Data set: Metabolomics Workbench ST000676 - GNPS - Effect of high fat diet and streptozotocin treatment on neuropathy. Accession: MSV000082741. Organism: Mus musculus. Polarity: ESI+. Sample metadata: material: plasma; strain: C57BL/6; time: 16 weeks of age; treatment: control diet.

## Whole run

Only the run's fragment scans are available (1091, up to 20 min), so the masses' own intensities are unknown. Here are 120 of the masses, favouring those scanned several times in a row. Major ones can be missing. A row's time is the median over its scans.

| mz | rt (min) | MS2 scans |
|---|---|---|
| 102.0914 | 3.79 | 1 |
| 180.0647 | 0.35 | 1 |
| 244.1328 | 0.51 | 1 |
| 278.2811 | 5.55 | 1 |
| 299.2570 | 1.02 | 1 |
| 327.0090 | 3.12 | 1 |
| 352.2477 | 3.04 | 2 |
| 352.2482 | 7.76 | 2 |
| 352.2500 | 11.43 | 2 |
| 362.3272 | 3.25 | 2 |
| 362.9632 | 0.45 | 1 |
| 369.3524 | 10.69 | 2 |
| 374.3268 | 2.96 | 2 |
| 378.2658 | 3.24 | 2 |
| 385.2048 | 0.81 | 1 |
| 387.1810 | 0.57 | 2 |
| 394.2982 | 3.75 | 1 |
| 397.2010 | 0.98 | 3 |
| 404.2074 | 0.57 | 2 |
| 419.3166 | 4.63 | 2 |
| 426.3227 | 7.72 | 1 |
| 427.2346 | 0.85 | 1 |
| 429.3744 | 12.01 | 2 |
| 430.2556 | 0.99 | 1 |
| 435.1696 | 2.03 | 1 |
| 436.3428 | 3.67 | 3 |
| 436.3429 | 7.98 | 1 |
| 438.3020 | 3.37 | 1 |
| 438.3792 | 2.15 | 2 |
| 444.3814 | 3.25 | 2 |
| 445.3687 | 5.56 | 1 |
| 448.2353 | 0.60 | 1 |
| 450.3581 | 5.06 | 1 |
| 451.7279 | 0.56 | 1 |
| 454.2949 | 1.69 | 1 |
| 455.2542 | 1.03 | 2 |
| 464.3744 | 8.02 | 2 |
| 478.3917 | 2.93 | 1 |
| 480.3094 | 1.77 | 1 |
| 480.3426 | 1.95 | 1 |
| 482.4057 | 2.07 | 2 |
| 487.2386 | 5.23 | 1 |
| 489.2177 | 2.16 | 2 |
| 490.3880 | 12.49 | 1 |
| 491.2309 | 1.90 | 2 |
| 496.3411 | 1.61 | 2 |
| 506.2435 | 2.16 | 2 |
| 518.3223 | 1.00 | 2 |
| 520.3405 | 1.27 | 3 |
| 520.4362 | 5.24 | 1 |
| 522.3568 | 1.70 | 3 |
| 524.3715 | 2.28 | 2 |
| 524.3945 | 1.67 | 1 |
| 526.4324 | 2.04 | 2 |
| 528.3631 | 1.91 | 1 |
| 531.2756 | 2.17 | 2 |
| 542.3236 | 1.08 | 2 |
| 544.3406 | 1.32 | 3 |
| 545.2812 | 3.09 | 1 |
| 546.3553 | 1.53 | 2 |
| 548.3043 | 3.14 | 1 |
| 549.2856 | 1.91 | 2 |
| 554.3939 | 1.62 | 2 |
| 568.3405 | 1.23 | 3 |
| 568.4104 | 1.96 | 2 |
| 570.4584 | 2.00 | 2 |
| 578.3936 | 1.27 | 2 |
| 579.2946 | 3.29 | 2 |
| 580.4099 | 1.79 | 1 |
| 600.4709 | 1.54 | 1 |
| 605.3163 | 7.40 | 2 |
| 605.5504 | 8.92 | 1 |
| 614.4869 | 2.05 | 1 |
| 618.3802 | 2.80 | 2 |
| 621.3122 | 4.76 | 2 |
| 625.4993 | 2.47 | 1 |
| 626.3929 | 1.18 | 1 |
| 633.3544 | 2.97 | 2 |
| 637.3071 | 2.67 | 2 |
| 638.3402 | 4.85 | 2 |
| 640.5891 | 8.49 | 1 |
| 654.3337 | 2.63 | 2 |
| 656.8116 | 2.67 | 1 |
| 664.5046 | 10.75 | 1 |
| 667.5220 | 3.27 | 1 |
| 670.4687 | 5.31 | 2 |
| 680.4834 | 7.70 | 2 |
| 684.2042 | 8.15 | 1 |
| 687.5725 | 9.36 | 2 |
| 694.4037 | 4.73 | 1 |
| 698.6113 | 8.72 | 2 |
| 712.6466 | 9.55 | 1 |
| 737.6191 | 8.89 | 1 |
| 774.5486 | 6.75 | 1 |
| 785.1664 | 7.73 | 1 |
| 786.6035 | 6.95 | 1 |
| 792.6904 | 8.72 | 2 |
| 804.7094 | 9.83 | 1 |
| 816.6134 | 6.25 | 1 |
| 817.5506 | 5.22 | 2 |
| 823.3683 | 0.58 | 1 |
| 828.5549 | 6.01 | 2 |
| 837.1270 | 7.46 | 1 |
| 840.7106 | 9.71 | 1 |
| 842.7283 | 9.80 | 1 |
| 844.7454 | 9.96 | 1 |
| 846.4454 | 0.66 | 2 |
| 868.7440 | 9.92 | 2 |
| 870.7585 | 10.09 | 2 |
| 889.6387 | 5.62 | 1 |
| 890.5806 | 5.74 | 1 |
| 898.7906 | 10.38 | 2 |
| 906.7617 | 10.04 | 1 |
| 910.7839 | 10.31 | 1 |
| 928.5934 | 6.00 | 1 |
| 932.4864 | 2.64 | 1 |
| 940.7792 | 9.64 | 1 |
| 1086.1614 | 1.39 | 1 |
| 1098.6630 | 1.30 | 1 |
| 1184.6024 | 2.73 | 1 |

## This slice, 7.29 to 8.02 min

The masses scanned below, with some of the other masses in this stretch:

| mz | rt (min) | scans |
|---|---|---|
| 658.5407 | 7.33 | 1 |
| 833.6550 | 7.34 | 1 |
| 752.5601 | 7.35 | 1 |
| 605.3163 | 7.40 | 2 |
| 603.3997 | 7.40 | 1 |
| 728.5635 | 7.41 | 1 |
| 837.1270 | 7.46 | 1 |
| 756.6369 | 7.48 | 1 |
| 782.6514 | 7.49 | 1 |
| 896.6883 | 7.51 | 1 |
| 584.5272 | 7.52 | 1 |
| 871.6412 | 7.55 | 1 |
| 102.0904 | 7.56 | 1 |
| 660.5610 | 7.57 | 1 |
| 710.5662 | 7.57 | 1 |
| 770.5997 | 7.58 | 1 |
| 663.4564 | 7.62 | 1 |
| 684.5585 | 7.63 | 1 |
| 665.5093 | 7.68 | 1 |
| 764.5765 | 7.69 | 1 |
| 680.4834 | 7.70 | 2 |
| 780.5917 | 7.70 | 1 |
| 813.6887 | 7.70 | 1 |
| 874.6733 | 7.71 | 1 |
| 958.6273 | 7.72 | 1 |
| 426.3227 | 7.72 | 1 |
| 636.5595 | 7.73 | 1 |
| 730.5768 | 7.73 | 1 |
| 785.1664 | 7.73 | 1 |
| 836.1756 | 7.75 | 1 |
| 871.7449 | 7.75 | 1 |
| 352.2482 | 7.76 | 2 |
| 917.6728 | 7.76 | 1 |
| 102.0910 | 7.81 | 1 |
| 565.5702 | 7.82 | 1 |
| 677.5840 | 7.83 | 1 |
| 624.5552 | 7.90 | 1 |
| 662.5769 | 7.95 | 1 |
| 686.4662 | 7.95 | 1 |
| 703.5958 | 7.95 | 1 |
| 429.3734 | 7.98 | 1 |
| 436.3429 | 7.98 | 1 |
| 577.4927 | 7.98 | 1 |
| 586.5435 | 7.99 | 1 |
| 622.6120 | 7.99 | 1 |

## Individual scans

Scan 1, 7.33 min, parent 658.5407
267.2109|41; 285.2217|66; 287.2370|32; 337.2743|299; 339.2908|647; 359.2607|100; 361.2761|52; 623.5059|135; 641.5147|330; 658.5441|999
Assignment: The ion is best explained as C41H72NO5+.
Fragment ions:
- 267.2109: C20H27+
- 285.2217: C20H29O+
- 287.2370: C20H31O+
- 337.2743: C21H37O3+
- 339.2908: C24H37N+•
- 359.2607: C26H33N+•
- 623.5059: C41H67O4+ (loss of H2O + NH3)
- 641.5147: C41H69O5+ (loss of NH3)
- 658.5441: C41H72NO5+ precursor

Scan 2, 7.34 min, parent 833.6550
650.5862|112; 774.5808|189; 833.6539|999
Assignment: Ion formula C47H91N2NaO6P+; adduct and structure open. A better scan would help confirm this.

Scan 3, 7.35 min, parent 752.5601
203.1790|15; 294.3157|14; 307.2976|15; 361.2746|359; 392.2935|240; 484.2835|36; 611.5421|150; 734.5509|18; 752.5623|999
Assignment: Lipid PE O-38:5 (C43H78NO7P, [M+H]+); chains and positions are not fixed. (p = 0.99).
Fragment ions:
- 203.1790: C15H23+
- 294.3157: C20H40N+
- 307.2976: C21H39O+
- 484.2835: C25H43NO6P+
- 611.5421: C41H71O3+
- 734.5509: C43H77NO6P+ (loss of H2O)
- 752.5623: C43H79NO7P+ precursor

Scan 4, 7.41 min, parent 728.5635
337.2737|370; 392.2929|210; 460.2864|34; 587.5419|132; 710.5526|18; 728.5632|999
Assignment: [M+H]+ of C41H78NO7P. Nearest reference: PE O-36:3; the fit is partial.
Fragment ions:
- 337.2737: C21H37O3+
- 587.5419: C39H71O3+
- 728.5632: C41H79NO7P+ precursor

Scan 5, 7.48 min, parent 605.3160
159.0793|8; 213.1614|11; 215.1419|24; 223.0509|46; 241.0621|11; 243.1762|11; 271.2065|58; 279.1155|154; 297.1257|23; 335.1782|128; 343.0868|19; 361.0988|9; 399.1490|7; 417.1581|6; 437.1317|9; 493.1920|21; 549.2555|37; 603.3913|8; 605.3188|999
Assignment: Putatively Bis (2,4-di-tert-butylphenyl) pentaerythritol diphosphite (C33H50O6P2, [M+H]+): CC(C)(C)c1ccc(OP2OCC3(CO2)COP(Oc2ccc(C(C)(C)C)cc2C(C)(C)C)OC3)c(C(C)(C)C)c1 A positional isomer or stereoisomer could give the same spectrum.
Fragment ions:
- 159.0793: C11H11O+
- 213.1614: C16H21+
- 215.1419: C15H19O+
- 223.0509: C11H12O3P+
- 271.2065: C19H27O+
- 335.1782: C19H28O3P+
- 605.3188: C33H51O6P2+ precursor

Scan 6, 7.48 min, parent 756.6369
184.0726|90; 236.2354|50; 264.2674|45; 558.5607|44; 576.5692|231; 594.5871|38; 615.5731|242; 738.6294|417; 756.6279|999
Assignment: Ion formula C44H86NO8+; adduct and structure open. (p = 1.00). Class: Sphingolipids.
Fragment ions:
- 236.2354: C16H30N+
- 264.2674: C18H34N+
- 558.5607: C38H72NO+
- 576.5692: C38H74NO2+
- 615.5731: C41H75O3+
- 756.6279: C44H86NO8+ precursor

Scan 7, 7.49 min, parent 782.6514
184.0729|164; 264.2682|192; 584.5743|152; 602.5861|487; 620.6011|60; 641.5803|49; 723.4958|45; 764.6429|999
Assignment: C46H88NO8+; most likely C46H87NO8 as [M+H]+. No structure assigned. (p = 0.98). Class: Sphingolipids.
Fragment ions:
- 264.2682: C18H34N+
- 584.5743: C40H74NO+
- 602.5861: C40H76NO2+
- 641.5803: C43H77O3+
- 764.6429: C46H86NO7+ (loss of H2O)

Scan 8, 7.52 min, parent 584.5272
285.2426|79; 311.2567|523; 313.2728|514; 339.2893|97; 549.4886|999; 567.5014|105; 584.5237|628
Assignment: DG 16:0_16:1, C35H66O5, [M+NH4]+; diacylglycerol by its class-specific fragments.
Fragment ions:
- 285.2426: C17H33O3+
- 311.2567: C19H35O3+
- 313.2728: C19H37O3+
- 339.2893: C21H39O3+
- 549.4886: C35H65O4+ (loss of H2O + NH3)
- 584.5237: C35H70NO5+ precursor

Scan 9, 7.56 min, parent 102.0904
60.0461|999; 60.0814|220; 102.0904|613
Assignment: Best ion formula, uncertain: C5H12NO+.

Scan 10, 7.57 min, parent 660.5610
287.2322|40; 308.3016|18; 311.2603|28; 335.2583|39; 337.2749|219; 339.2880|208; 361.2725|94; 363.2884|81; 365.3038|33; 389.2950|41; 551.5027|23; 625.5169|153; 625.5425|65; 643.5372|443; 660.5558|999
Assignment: Best ion formula, uncertain: C41H74NO5+. A better scan would help confirm this. (p = 0.85).
Fragment ions:
- 335.2583: C21H35O3+
- 339.2880: C21H39O3+
- 361.2725: C23H37O3+
- 363.2884: C23H39O3+
- 365.3038: C23H41O3+
- 551.5027: C35H67O4+
- 625.5169: C41H69O4+ (loss of H2O + NH3)
- 625.5425: C41H71NO3+•
- 660.5558: C41H74NO5+ precursor

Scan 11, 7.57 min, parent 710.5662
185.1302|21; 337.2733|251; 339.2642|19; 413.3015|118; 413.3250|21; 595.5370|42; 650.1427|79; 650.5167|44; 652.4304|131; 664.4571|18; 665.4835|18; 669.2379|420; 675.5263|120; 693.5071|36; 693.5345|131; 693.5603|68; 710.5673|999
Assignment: Neutral losses: NH3 to 693.5345, H2O + NH3 to 675.5263. No formula scored well. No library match.

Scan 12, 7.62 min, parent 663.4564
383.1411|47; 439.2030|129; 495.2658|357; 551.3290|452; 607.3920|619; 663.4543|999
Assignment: C42H63O4P, seen as [M+H]+. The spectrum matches Tris(2,4-di-tert-butylphenyl)phosphate, C(C)(C)(C)c1ccc(OP(=O)(Oc2ccc(C(C)(C)C)cc2C(C)(C)C)Oc2ccc(C(C)(C)C)cc2C(C)(C)C)c(C(C)(C)C)c1 (MSI level 2). Belongs to Organic acids and derivatives > Organic phosphoric acids and derivatives.
Fragment ions:
- 383.1411: C22H24O4P+
- 439.2030: C26H32O4P+
- 495.2658: C30H40O4P+
- 551.3290: C34H48O4P+
- 607.3920: C38H56O4P+ (loss of C4H8)
- 663.4543: C42H64O4P+ precursor

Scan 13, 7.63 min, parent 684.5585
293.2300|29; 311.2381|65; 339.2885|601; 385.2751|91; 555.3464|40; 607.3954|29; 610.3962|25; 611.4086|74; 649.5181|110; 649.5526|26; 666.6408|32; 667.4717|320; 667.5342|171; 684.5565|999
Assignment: diacylglycerol; DG 18:1_22:6; C43H70O5; [M+NH4]+.
Fragment ions:
- 293.2300: C15H33O5+
- 311.2381: C22H31O+
- 339.2885: C21H39O3+
- 385.2751: C25H37O3+
- 649.5181: C43H69O4+ (loss of H2O + NH3)
- 684.5565: C43H74NO5+ precursor

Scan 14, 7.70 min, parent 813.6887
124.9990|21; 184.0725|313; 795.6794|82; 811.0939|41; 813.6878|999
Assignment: SM 42:2;O2, C47H93N2O6P, [M+H]+; sphingomyelin by its class-specific fragments.
Fragment ions:
- 124.9990: C2H6O4P+
- 184.0725: C5H15NO4P+
- 813.6878: C47H94N2O6P+ precursor

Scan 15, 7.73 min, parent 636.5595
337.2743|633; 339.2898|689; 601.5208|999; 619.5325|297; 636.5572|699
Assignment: Lipid: DG 18:1_18:2 (C39H70O5, [M+NH4]+).
Fragment ions:
- 337.2743: C21H37O3+
- 339.2898: C21H39O3+
- 601.5208: C39H69O4+ (loss of H2O + NH3)
- 636.5572: C39H74NO5+ precursor

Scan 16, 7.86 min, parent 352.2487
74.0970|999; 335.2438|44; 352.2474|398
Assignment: Ion formula C20H34NO4+; adduct and structure open. (p = 0.95).
Fragment ions:
- 74.0970: C4H12N+
- 352.2474: C20H34NO4+ precursor

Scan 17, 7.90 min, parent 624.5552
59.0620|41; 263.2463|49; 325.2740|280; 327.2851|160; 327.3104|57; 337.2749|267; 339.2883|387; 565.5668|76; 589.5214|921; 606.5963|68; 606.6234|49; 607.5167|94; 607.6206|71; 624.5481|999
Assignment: Level 4: C38H74NO5+.
Fragment ions:
- 325.2740: C20H37O3+
- 339.2883: C21H39O3+
- 589.5214: C38H69O4+ (loss of H2O + NH3)
- 624.5481: C38H74NO5+ precursor

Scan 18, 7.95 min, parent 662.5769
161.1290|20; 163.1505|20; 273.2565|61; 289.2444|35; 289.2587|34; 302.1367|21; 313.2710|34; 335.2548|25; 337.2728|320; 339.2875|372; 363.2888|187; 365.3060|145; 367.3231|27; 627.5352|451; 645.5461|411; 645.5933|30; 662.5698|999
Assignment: Level 3: DG 38:4 | C41H72O5 | [M+NH4]+.
Fragment ions:
- 273.2565: C20H33+
- 313.2710: C19H37O3+
- 335.2548: C21H35O3+
- 337.2728: C21H37O3+
- 339.2875: C21H39O3+
- 363.2888: C23H39O3+
- 365.3060: C23H41O3+
- 627.5352: C41H71O4+ (loss of H2O + NH3)
- 645.5461: C41H73O5+ (loss of NH3)
- 662.5698: C41H76NO5+ precursor

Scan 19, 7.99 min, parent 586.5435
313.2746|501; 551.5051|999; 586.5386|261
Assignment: Ion formula C35H72NO5+; adduct and structure open. (p = 1.00). Class: Glycerolipids.
Fragment ions:
- 551.5051: C35H67O4+ (loss of H2O + NH3)
- 586.5386: C35H72NO5+ precursor

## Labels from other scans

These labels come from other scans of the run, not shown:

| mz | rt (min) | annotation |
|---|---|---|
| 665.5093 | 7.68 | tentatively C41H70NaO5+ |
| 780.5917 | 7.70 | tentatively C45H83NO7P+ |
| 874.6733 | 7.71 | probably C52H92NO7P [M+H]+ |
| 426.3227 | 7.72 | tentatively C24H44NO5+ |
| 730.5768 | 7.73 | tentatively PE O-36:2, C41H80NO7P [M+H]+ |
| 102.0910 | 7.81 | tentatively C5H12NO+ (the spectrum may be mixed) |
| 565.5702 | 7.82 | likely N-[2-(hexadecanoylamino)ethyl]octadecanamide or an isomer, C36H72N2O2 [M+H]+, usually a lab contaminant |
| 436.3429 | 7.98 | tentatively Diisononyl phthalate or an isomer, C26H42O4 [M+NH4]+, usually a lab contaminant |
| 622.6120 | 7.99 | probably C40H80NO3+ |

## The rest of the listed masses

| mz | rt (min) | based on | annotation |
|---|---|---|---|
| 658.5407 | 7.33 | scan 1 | C41H72NO5+ |
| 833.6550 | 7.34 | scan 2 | probably C47H91N2NaO6P+ |
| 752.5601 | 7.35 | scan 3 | PE O-38:5, C43H78NO7P [M+H]+ |
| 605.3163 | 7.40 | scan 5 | putatively Bis (2,4-di-tert-butylphenyl) pentaerythritol diphosphite, C33H50O6P2 [M+H]+, usually a lab contaminant |
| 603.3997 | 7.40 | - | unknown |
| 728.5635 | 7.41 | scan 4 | tentatively PE O-36:3 or an isomer, C41H78NO7P [M+H]+ |
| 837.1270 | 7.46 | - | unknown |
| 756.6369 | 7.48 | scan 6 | C44H86NO8+ |
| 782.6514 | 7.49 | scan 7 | probably C46H87NO8 [M+H]+ |
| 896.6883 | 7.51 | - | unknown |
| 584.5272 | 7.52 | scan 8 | DG 16:0_16:1, C35H66O5 [M+NH4]+ |
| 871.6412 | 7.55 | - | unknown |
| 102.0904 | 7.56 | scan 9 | tentatively C5H12NO+ |
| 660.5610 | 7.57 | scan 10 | tentatively C41H74NO5+ |
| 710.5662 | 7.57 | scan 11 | unknown |
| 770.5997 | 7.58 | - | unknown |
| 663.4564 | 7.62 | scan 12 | putatively Tris(2,4-di-tert-butylphenyl)phosphate, C42H63O4P [M+H]+, usually a lab contaminant |
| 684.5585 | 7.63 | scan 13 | DG 18:1_22:6, C43H70O5 [M+NH4]+ |
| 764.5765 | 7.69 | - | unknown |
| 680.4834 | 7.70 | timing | probably [M+NH4]+ of the molecule that gives 663.4564 (putatively Tris(2,4-di-tert-butylphenyl)phosphate), usually a lab contaminant |
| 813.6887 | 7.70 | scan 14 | SM 42:2;O2, C47H93N2O6P [M+H]+ |
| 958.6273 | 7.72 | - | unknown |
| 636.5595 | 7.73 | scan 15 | DG 18:1_18:2, C39H70O5 [M+NH4]+ |
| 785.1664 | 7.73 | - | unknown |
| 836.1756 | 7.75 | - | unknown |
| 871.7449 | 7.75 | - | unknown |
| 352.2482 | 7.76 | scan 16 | C20H34NO4+ |
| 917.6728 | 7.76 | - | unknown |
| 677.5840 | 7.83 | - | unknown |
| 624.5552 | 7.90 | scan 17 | C38H74NO5+ |
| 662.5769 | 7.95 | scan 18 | DG 38:4, C41H72O5 [M+NH4]+ |
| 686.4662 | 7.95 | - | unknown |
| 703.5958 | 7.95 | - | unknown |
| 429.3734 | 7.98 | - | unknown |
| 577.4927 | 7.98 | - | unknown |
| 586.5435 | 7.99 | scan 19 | C35H72NO5+ |

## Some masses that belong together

- At 7.62 min, 2 masses probably come from one molecule, putatively Tris(2,4-di-tert-butylphenyl)phosphate (C42H63O4P), usually a lab contaminant: 663.4564 [M+H]+ and 680.4834 [M+NH4]+.